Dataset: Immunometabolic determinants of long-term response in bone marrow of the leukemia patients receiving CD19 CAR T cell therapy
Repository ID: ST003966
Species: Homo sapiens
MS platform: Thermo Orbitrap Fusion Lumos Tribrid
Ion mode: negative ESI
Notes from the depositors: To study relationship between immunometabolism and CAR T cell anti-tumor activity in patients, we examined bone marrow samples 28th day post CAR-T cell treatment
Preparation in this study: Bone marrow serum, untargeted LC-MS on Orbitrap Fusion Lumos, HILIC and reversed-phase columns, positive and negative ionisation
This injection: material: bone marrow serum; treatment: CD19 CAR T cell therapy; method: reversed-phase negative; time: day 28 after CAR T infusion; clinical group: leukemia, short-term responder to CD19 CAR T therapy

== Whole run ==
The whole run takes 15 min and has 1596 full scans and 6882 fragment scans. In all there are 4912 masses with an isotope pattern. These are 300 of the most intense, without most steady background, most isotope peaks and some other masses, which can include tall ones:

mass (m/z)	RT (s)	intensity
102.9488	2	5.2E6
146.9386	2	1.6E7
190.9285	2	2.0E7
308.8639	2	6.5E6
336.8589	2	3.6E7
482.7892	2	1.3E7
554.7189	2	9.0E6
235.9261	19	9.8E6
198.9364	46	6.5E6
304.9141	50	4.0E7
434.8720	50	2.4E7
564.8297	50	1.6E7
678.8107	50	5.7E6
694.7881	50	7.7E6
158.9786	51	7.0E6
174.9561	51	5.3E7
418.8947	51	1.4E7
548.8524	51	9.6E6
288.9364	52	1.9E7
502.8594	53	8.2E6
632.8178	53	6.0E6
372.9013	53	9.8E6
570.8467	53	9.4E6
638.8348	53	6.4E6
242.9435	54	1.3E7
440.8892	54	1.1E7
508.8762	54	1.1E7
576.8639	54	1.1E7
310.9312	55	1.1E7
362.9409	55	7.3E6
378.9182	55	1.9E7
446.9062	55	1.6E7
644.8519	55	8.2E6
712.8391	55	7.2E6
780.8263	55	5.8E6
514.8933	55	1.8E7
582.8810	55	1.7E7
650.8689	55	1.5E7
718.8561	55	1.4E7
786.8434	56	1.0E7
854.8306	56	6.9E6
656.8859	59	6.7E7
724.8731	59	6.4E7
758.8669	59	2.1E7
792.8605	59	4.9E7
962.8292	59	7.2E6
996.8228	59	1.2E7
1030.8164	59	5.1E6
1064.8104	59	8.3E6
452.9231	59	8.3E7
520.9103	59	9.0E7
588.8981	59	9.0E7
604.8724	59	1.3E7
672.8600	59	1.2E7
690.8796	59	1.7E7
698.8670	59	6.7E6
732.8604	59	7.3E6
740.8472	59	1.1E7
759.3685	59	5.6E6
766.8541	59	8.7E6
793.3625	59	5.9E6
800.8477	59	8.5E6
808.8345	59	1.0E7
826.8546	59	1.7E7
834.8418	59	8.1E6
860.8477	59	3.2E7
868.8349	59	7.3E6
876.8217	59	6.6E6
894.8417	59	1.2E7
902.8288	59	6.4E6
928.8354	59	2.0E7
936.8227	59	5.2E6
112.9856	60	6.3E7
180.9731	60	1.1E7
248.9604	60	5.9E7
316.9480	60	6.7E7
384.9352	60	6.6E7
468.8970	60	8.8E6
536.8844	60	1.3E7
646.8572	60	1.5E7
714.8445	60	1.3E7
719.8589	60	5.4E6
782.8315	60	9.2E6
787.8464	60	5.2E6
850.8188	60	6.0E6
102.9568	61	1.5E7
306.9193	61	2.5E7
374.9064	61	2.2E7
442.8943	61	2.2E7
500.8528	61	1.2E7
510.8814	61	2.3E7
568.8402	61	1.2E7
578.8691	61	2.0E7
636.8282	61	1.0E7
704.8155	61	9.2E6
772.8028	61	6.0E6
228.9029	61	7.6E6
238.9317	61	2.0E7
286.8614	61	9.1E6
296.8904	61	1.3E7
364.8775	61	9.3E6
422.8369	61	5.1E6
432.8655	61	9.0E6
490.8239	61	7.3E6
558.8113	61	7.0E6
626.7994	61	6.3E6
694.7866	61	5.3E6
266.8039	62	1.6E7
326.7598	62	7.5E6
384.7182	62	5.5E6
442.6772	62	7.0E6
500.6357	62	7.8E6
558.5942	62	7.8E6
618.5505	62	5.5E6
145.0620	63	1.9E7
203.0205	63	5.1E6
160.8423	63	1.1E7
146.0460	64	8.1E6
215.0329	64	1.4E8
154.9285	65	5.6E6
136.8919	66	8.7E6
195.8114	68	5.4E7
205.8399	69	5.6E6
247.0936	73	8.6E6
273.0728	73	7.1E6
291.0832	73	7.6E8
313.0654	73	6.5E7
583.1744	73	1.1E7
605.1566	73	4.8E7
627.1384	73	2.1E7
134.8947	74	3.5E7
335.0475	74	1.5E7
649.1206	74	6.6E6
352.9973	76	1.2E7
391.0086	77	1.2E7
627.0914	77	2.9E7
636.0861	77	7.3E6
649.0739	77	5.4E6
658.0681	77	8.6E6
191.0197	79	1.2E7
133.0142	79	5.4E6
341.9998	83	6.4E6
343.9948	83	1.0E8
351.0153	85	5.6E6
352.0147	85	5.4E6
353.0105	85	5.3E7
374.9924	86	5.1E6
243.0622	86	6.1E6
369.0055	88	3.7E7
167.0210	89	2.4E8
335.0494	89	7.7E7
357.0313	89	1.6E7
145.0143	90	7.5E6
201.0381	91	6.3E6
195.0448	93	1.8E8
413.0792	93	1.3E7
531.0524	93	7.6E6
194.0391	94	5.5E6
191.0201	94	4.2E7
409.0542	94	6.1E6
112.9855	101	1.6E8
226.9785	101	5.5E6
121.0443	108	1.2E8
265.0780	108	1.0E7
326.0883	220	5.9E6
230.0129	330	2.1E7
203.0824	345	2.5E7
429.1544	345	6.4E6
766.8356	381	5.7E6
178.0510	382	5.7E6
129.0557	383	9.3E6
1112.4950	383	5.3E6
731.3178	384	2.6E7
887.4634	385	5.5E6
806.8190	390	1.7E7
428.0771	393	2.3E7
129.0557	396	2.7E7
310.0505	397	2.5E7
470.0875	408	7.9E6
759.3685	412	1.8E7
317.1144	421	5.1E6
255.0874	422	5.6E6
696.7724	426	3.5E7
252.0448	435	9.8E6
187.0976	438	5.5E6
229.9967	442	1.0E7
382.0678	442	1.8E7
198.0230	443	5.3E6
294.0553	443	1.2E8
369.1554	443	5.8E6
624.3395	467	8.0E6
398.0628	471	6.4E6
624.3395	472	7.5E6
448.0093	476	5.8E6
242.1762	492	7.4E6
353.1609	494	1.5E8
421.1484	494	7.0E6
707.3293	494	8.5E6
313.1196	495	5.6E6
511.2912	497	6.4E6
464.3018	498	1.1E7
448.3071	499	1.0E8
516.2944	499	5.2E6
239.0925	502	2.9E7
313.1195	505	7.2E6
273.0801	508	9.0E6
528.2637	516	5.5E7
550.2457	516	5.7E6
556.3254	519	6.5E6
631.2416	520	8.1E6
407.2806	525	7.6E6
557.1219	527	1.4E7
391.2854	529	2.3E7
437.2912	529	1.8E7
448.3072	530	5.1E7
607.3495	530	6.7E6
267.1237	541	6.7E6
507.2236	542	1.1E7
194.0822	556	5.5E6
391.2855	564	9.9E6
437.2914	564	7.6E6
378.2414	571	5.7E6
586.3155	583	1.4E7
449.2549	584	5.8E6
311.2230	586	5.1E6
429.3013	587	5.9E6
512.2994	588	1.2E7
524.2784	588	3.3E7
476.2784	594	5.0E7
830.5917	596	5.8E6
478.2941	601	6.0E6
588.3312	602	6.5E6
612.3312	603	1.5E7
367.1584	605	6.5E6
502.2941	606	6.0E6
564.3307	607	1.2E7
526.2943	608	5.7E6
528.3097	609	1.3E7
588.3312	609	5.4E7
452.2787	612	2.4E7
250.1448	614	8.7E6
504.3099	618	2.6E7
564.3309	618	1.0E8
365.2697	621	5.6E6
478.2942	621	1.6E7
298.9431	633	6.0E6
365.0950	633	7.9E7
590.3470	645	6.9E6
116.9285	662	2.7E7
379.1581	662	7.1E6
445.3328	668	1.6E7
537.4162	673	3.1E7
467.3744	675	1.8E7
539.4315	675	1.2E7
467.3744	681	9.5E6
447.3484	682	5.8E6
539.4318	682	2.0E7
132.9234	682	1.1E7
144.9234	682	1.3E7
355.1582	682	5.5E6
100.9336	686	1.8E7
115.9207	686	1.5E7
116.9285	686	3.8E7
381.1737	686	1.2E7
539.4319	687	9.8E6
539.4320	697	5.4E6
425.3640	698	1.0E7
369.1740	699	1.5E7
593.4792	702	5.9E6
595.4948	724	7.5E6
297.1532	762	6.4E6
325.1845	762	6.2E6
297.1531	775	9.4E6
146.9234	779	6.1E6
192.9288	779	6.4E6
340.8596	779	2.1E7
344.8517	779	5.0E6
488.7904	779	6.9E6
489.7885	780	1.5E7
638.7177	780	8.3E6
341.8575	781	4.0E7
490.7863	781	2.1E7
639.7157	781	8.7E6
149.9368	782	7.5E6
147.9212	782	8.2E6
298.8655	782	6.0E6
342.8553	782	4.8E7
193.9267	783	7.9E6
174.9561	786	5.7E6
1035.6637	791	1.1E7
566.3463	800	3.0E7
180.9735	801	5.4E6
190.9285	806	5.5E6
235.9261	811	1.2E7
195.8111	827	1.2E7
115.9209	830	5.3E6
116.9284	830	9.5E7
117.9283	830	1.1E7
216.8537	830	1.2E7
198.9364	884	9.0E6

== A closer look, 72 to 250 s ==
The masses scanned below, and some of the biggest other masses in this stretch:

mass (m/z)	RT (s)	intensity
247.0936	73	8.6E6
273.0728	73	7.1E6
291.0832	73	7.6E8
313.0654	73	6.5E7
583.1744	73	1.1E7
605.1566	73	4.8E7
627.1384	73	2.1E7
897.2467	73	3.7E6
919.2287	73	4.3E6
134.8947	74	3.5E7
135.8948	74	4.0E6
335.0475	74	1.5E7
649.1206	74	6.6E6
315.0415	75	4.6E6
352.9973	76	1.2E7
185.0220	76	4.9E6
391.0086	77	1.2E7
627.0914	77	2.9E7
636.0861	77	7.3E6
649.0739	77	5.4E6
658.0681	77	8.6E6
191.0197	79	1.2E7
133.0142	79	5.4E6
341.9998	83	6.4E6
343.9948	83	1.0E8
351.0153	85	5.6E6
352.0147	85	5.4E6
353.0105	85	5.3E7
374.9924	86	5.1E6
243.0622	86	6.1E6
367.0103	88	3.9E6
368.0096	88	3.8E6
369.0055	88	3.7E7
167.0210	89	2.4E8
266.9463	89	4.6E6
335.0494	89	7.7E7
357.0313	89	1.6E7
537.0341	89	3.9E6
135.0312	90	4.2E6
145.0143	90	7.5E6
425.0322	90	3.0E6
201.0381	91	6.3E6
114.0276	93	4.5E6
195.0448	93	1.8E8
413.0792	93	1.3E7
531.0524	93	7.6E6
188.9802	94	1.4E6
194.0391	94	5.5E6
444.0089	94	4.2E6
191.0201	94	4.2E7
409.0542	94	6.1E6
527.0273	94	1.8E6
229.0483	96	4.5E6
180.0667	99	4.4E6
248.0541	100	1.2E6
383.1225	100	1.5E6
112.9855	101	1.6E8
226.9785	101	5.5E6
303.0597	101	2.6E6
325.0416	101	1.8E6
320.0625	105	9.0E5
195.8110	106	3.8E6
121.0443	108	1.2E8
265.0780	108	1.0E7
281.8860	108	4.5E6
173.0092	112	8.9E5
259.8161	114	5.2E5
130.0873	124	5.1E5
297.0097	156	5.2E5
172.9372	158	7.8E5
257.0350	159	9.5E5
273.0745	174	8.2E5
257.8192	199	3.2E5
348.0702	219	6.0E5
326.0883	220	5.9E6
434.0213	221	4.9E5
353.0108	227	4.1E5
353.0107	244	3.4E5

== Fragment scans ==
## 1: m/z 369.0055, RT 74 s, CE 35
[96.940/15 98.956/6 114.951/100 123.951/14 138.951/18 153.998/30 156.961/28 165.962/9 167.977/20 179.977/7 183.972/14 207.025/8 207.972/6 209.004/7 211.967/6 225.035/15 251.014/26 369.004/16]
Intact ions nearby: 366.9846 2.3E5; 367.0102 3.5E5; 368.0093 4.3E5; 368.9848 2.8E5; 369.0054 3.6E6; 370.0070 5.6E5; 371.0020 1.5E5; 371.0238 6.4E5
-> Likely inorganic or metal-containing ion.

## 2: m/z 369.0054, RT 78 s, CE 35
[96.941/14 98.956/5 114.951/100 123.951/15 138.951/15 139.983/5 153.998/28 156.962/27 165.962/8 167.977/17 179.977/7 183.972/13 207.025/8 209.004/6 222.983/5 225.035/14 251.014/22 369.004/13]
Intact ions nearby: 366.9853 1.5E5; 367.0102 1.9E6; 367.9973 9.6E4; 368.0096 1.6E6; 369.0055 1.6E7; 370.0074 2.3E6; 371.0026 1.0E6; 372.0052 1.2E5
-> Likely inorganic or metal-containing ion.

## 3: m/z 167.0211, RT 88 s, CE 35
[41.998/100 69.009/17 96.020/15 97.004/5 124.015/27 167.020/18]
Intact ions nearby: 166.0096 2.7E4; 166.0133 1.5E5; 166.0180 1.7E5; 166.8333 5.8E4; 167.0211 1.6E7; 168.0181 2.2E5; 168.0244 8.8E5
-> [M-H]-, C5H4N4O3, Oc1nc(O)c2nc(O)[nH]c2n1, Uric acid [level 2].
Peak assignments:
41.998: CNO-
69.009: C2HN2O-
96.020: C3H2N3O-
97.004: C3HN2O2-
124.015: C4H2N3O2-
167.020: C5H3N4O3- precursor

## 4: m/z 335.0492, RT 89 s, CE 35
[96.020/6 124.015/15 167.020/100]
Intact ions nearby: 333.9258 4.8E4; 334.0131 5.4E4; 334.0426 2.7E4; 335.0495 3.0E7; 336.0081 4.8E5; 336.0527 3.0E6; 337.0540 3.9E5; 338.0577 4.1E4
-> Comes out with scan 3, and the two masses fit one molecule, C5H4N4O3, as [M-H]- there and [2M-H]- here. That would make the ion C10H7N8O6-.
Peak assignments:
96.020: C3H2N3O-
124.015: C4H2N3O2-
167.020: C5H3N4O3-

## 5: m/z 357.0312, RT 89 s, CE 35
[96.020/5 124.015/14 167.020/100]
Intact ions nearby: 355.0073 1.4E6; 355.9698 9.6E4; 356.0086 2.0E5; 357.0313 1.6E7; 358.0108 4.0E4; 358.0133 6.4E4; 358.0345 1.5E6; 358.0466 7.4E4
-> Appears at about the same time as scan 3, and together they fit one molecule, C5H4N4O3, as [M-H]- there and [2M+Na-2H]- here. The ion is then C10H6N8NaO6-.
Peak assignments:
96.020: C3H2N3O-
124.015: C4H2N3O2-
167.020: C5H3N4O3-

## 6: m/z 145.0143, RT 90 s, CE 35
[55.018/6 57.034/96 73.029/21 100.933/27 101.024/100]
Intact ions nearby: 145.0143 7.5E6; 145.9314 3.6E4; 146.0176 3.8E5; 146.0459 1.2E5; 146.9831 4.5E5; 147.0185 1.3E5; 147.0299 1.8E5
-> Tentatively Alpha-ketoglutaric acid, O=C(O)CCC(=O)C(=O)O (C5H6O5, [M-H]-).
Peak assignments:
55.018: C3H3O-
57.034: C3H5O-
73.029: C3H5O2-
101.024: C4H5O3-
Ranked candidates for C5H6O5 [M-H]-:
Alpha-ketoglutaric acid, O=C(O)CCC(=O)C(=O)O 51%
2-formyl-2-methylpropanedioic acid, CC(C=O)(C(=O)O)C(=O)O 3%
something else 46%

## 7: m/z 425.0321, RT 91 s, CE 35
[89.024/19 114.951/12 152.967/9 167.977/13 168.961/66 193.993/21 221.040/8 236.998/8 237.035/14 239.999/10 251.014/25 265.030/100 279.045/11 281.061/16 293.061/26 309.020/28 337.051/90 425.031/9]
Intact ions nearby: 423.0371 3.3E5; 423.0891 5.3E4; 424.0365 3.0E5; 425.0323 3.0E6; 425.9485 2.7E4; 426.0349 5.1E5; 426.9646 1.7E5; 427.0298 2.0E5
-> Ranked ion formulas (unconfirmed): C12H13N2O15- 0.81. The first would be C12H14N2O15 as [M-H]-. If C12H13N2O15-: peaks explained: 337.051 C10H13N2O11-, 309.020 C8H9N2O11-, 293.061 C9H13N2O9-, 279.045 C8H11N2O9-, 265.030 C7H9N2O9-, 251.014 C6H7N2O9-, 239.999 C5H6NO10-, 237.035 C6H9N2O8-, 236.998 C5H5N2O9-, 221.040 C6H9N2O7-, 193.993 C4H4NO8-, 167.977 C2H2NO8-, 89.024 C3H5O3-.

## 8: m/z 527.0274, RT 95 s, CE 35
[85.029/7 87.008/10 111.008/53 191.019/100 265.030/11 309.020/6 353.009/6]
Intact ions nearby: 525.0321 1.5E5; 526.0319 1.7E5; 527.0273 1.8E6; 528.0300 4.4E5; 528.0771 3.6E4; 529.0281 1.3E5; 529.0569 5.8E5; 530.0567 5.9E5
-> Ranked ion formulas (unconfirmed): C15H15N2O19- 0.90. The first would be C15H16N2O19 as [M-H]-. If C15H15N2O19-: assigned ions: 353.009 C9H9N2O13-, 309.020 C8H9N2O11-, 265.030 C7H9N2O9-, 191.019 C6H7O7-, 111.008 C5H3O3-, 87.008 C3H3O3-, 85.029 C4H5O2-.

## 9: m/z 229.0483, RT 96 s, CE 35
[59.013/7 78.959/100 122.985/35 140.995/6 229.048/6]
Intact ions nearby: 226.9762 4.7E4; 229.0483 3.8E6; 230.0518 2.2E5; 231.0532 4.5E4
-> Likely formula C6H15O7P ([M-H]-, ion C6H14O7P-). Likely class: Organic phosphoric acids and derivatives.
Peak assignments:
59.013: C2H3O2-
78.959: O3P-
122.985: C2H4O4P-
140.995: C2H6O5P-
229.048: C6H14O7P- precursor
Ranked candidates for C6H15O7P [M-H]-:
2-[2-(2-hydroxyethoxy)ethoxy]ethyl dihydrogen phosphate, O=P(O)(O)OCCOCCOCCO 20%
something else 80%

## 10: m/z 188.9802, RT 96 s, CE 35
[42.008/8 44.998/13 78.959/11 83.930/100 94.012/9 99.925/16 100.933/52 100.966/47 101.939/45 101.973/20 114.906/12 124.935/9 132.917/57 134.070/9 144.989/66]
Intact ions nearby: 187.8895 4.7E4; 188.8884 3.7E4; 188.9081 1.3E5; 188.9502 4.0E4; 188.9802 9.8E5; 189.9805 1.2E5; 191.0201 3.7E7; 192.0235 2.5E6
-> Likely inorganic or metal-containing ion.

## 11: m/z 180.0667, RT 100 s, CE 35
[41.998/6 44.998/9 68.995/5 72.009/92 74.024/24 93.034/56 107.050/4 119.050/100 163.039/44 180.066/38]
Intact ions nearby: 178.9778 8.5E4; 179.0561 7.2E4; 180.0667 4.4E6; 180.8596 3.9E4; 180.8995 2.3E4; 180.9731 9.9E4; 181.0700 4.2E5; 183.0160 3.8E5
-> [M-H]- of Tyrosine (C9H11NO3); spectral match. c1(O)ccc(CC(N)C(=O)O)cc1. Compound class: Carboxylic acids and derivatives.
Peak assignments:
72.009: C2H2NO2-
74.024: C2H4NO2- glycinate
93.034: C6H5O-
119.050: C8H7O-
163.039: C9H7O3-
180.066: C9H10NO3- precursor

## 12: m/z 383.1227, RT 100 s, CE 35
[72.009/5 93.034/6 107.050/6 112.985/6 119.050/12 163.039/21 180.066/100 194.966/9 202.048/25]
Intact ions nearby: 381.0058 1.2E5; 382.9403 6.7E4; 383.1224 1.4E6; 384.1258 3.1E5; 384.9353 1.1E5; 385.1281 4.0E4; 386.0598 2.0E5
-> Appears at about the same time as scan 11, and together they fit one molecule, C9H11NO3, as [M-H]- there and [2M+Na-2H]- here. [2M+Na-2H]- of C9H11NO3. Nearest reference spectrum Tyrosine, NC(Cc1ccc(O)cc1)C(=O)O; the fit is partial, so an isomer is as likely.
Peak assignments:
72.009: C2H2NO2-
93.034: C6H5O-
119.050: C8H7O-
163.039: C9H7O3-
180.066: C9H10NO3-
202.048: C9H9NNaO3-

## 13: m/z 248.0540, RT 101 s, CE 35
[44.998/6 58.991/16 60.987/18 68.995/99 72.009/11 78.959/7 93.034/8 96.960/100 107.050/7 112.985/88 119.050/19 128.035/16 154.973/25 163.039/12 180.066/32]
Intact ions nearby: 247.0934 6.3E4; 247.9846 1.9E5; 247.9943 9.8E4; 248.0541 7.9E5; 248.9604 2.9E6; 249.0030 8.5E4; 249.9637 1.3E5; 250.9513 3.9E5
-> Comes out with scan 11, and together they fit one molecule, C9H11NO3, as [M-H]- there and [M-H+HCOONa]- here. So this ion is probably C10H11NNaO5-.
Peak assignments:
44.998: CHO2-
68.995: CH2NaO2-
72.009: C2H2NO2-
93.034: C6H5O-
107.050: C7H7O-
112.985: C2H2NaO4-
119.050: C8H7O-
128.035: C5H6NO3-
163.039: C9H7O3-
180.066: C9H10NO3-

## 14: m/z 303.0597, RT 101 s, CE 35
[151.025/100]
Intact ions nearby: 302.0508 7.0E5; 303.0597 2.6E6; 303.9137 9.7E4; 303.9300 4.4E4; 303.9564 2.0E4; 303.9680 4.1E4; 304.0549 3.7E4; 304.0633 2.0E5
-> Composition C10H7N8O4-; not identified further.
Peak assignments:
151.025: C5H3N4O2-

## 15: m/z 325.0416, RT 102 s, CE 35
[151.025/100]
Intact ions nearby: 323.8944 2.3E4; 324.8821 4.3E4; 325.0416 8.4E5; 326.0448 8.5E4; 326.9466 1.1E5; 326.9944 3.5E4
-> Composition C10H6N8NaO4-; not identified further. Another ion of the same compound would help confirm this.
Peak assignments:
151.025: C5H3N4O2-

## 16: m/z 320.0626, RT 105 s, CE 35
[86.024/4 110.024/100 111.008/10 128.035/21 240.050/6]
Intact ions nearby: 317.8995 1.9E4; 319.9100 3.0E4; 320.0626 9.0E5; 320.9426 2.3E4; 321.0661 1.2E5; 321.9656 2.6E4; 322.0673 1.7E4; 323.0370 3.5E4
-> Tentatively O=C(O)CCC(NC(=O)C(O)(CC(=O)O)CC(=O)O)C(=O)O or a related isomer (C11H15NO10, [M-H]-).
Peak assignments:
86.024: C3H4NO2-
110.024: C5H4NO2-
111.008: C5H3O3-
128.035: C5H6NO3-
240.050: C10H10NO6-

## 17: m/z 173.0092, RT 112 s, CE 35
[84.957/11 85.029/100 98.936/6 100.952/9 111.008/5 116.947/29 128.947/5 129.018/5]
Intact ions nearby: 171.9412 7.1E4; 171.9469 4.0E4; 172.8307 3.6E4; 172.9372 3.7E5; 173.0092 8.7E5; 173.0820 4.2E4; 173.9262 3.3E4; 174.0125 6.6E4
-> Ranked ion formulas (unconfirmed): C6H5O6- 0.90. The first would be C6H6O6 as [M-H]-. If C6H5O6-: assigned ions: 129.018 C5H5O4-, 111.008 C5H3O3-, 85.029 C4H5O2-.

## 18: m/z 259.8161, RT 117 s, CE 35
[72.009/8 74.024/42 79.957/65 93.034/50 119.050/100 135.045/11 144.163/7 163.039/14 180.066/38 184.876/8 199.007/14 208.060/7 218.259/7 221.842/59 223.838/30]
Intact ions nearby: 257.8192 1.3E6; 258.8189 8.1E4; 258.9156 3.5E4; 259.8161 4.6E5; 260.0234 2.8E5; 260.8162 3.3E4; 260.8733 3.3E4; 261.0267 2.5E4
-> Mass differences fit HCl to 223.838.

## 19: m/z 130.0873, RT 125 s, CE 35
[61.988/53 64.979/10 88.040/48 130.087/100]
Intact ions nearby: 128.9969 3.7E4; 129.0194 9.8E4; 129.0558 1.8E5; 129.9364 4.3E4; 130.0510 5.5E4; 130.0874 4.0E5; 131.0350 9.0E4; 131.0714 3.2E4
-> Composition C6H12NO2-; not identified further.

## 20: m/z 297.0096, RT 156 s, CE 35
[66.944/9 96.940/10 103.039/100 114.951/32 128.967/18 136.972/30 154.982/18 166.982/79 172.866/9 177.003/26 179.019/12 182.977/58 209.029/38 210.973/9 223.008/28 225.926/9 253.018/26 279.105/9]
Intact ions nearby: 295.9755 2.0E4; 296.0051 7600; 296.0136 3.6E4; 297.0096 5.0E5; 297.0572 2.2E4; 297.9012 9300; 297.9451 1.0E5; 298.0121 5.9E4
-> Ion C8H9O12-; neutral C8H10O12, RDBE 4; structure open.
Peak assignments:
103.039: C4H7O3-
177.003: C5H5O7-
179.019: C5H7O7-
209.029: C6H9O8-
223.008: C6H7O9-
253.018: C7H9O10-

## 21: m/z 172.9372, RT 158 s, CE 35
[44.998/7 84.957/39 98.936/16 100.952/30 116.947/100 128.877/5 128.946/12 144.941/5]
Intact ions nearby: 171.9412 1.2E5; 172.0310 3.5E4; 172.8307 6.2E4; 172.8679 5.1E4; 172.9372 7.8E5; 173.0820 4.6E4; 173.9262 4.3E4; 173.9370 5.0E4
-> Likely inorganic or metal-containing ion.

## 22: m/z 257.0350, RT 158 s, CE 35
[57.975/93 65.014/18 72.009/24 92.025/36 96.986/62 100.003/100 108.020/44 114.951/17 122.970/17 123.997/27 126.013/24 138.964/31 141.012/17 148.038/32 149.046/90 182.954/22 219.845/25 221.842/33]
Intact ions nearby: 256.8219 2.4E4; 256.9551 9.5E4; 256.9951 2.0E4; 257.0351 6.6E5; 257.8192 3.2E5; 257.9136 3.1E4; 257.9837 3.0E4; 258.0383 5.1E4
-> Likely formula C8H10N4O4S ([M-H]-, ion C8H9N4O4S-). Likely class: Carboxylic acids and derivatives.
Peak assignments:
57.975: CNS-
65.014: C3HN2-
72.009: C2H2NO2-
92.025: C4H2N3-
96.986: C3HN2S-
100.003: C3H2NO3-
108.020: C4H2N3O-
123.997: C4H2N3S-
126.013: C4H4N3S-
141.012: C5H5N2OS-
148.038: C6H4N4O-•
149.046: C6H5N4O-
Ranked candidates for C8H10N4O4S [M-H]-:
CON=C(C(=O)NCC(=O)O)c1csc(N)n1 (in silico) 16%
something else 84%

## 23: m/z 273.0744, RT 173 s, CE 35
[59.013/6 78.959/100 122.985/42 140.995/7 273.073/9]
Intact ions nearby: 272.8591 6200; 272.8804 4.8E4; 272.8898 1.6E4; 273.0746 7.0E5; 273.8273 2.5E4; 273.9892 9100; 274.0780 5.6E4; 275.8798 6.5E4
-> Composition C8H18O8P-; not identified further.
Peak assignments:
59.013: C2H3O2-
78.959: O3P-
122.985: C2H4O4P-
140.995: C2H6O5P-
273.073: C8H18O8P- precursor

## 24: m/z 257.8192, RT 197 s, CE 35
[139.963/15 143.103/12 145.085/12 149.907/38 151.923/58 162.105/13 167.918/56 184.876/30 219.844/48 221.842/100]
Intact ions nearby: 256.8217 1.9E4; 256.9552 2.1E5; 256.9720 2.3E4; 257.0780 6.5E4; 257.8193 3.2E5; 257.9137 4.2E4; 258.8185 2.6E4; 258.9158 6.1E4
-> Likely inorganic or metal-containing ion.

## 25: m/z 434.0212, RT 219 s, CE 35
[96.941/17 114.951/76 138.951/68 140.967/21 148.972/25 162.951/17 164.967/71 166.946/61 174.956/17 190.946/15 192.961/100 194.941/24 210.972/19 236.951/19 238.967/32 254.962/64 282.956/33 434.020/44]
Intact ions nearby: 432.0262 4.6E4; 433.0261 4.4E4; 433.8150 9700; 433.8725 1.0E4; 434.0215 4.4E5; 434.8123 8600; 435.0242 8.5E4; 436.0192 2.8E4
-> Likely inorganic or metal-containing ion.

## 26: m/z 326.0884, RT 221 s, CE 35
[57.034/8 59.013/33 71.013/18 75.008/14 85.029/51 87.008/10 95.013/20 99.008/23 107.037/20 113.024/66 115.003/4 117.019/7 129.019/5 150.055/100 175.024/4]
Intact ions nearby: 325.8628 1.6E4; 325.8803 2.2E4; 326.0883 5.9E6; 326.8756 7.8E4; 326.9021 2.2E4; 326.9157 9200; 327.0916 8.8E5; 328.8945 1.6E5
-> [M-H]- of Acetaminophen glucuronide (C14H17NO8); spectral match. OC1C(Oc2ccc(NC(C)=O)cc2)OC(C(=O)O)C(O)C1O Stereochemistry is not determined. Belongs to Organic oxygen compounds > Organooxygen compounds.
Peak assignments:
57.034: C3H5O-
59.013: C2H3O2-
71.013: C3H3O2-
75.008: C2H3O3-
85.029: C4H5O2-
87.008: C3H3O3-
95.013: C5H3O2-
99.008: C4H3O3-
107.037: C6H5NO-•
113.024: C5H5O3-
115.003: C4H3O4-
117.019: C4H5O4-
129.019: C5H5O4-
150.055: C8H8NO2-
175.024: C6H7O6-

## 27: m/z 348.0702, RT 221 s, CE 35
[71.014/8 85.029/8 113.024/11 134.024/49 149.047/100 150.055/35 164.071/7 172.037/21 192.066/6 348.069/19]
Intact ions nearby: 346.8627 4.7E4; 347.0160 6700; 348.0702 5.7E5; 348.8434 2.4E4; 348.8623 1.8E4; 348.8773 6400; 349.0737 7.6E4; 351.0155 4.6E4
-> Elutes with scan 26, and the two masses fit one molecule, C14H17NO8, as [M-H]- there and [M+Na-2H]- here. [M+Na-2H]- of C14H17NO8; probably Acetaminophen glucuronide, CC(=O)Nc1ccc(OC2OC(C(=O)O)C(O)C(O)C2O)cc1 or a near isomer. Likely class: Organooxygen compounds. Another ion of the same compound would help confirm this.
Peak assignments:
71.014: C3H3O2-
85.029: C4H5O2-
113.024: C5H5O3-
134.024: C7H4NO2-
149.047: C8H7NO2-•
150.055: C8H8NO2-
164.071: C9H10NO2-
172.037: C8H7NNaO2-
192.066: C10H10NO3-
348.069: C14H15NNaO8- precursor

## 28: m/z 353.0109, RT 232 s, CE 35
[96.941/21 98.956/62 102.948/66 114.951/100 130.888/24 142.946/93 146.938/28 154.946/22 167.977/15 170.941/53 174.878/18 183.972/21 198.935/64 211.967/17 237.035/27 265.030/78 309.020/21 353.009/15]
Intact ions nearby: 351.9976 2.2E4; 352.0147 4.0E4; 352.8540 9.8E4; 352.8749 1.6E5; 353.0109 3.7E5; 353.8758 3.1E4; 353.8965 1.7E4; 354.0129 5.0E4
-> Likely inorganic or metal-containing ion.

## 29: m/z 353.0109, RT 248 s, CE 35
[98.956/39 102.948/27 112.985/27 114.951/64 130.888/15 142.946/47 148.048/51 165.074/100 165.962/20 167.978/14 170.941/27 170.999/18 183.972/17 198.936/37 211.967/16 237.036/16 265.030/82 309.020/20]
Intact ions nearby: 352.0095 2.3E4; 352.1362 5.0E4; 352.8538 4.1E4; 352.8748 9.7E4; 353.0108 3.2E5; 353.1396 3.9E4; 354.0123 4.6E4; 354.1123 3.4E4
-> Likely inorganic or metal-containing ion.

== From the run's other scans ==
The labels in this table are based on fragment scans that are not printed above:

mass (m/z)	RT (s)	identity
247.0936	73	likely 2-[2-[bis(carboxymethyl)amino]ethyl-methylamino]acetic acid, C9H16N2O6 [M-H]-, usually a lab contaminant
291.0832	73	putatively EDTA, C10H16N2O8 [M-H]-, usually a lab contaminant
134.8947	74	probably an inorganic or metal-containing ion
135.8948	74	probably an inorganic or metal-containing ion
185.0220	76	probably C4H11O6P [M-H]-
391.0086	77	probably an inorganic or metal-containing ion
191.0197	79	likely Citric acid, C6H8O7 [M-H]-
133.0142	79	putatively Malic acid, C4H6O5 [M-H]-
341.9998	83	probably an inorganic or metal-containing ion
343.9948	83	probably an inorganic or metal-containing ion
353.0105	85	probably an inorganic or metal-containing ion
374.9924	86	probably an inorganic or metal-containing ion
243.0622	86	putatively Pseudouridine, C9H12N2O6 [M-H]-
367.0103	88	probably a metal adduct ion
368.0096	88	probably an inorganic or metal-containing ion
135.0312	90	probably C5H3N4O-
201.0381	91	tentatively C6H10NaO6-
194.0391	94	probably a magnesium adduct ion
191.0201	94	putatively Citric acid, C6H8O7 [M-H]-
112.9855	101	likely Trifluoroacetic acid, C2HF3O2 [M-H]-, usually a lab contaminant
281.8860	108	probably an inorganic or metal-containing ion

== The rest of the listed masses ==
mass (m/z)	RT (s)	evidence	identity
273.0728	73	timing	probably [M-H-H2O]- of the molecule that gives 291.0832 (putatively EDTA), usually a lab contaminant
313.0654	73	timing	probably [M+Na-2H]- of the molecule that gives 291.0832 (putatively EDTA), usually a lab contaminant
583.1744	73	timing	probably [2M-H]- of the molecule that gives 291.0832 (putatively EDTA), usually a lab contaminant
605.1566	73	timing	probably [2M+Na-2H]- of the molecule that gives 291.0832 (putatively EDTA), usually a lab contaminant
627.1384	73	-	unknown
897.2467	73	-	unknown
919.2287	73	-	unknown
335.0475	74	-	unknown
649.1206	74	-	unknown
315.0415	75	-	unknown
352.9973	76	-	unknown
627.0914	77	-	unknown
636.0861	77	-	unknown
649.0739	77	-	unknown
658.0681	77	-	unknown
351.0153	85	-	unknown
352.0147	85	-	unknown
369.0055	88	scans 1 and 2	probably an inorganic or metal-containing ion
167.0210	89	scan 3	putatively Uric acid, C5H4N4O3 [M-H]-
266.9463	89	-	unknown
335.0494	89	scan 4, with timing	probably [2M-H]- of the molecule that gives 167.0210 (putatively Uric acid)
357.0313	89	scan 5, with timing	probably [2M+Na-2H]- of the molecule that gives 167.0210 (putatively Uric acid)
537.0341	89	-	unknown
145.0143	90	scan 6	tentatively Alpha-ketoglutaric acid, C5H6O5 [M-H]-
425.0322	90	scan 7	unknown
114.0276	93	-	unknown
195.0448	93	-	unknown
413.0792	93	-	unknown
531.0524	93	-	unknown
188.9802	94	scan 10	probably an inorganic or metal-containing ion
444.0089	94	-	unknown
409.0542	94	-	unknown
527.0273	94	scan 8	unknown
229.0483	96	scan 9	probably C6H15O7P [M-H]-
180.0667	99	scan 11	putatively Tyrosine, C9H11NO3 [M-H]-
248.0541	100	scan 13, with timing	probably [M-H+HCOONa]- of the molecule that gives 180.0667 (putatively Tyrosine)
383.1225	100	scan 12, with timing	probably [2M+Na-2H]- of the molecule that gives 180.0667 (putatively Tyrosine)
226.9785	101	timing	probably [2M-H]- of the molecule that gives 112.9855 (likely Trifluoroacetic acid), usually a lab contaminant
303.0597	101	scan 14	C10H7N8O4-
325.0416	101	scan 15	probably C10H6N8NaO4-
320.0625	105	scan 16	tentatively O=C(O)CCC(NC(=O)C(O)(CC(=O)O)CC(=O)O)C(=O)O or an isomer, C11H15NO10 [M-H]-
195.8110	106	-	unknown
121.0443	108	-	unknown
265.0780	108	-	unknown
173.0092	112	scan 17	unknown
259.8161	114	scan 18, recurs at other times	unknown (perhaps background, or a peak's tail)
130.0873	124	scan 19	probably C6H12NO2-
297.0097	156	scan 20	C8H9O12-
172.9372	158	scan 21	probably an inorganic or metal-containing ion
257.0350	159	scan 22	probably C8H10N4O4S [M-H]-
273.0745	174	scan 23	C8H18O8P-
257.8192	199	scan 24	probably an inorganic or metal-containing ion
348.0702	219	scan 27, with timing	probably [M+Na-2H]- of the molecule that gives 326.0883 (putatively Acetaminophen glucuronide or an isomer)
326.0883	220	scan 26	putatively Acetaminophen glucuronide or an isomer, C14H17NO8 [M-H]-
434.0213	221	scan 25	probably an inorganic or metal-containing ion
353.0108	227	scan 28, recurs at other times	probably an inorganic or metal-containing ion (perhaps background, or a peak's tail)
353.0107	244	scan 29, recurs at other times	probably an inorganic or metal-containing ion (perhaps background, or a peak's tail)

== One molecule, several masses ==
- At 73 s, 5 masses probably come from one molecule, putatively EDTA (C10H16N2O8), usually a lab contaminant: 291.0832 [M-H]-, 313.0654 [M+Na-2H]-, 273.0728 [M-H-H2O]-, 583.1744 [2M-H]- and 605.1566 [2M+Na-2H]-.
- At 89 s, 3 masses probably come from one molecule, putatively Uric acid (C5H4N4O3): 167.0210 [M-H]-, 335.0494 [2M-H]- and 357.0313 [2M+Na-2H]-.
- At 99 s, 3 masses probably come from one molecule, putatively Tyrosine (C9H11NO3): 180.0667 [M-H]-, 248.0541 [M-H+HCOONa]- and 383.1225 [2M+Na-2H]-.
- At 101 s, 2 masses probably come from one molecule, likely Trifluoroacetic acid (C2HF3O2), usually a lab contaminant: 112.9855 [M-H]- and 226.9785 [2M-H]-.
- At 220 s, 2 masses probably come from one molecule, putatively Acetaminophen glucuronide or an isomer (C14H17NO8): 326.0883 [M-H]- and 348.0702 [M+Na-2H]-.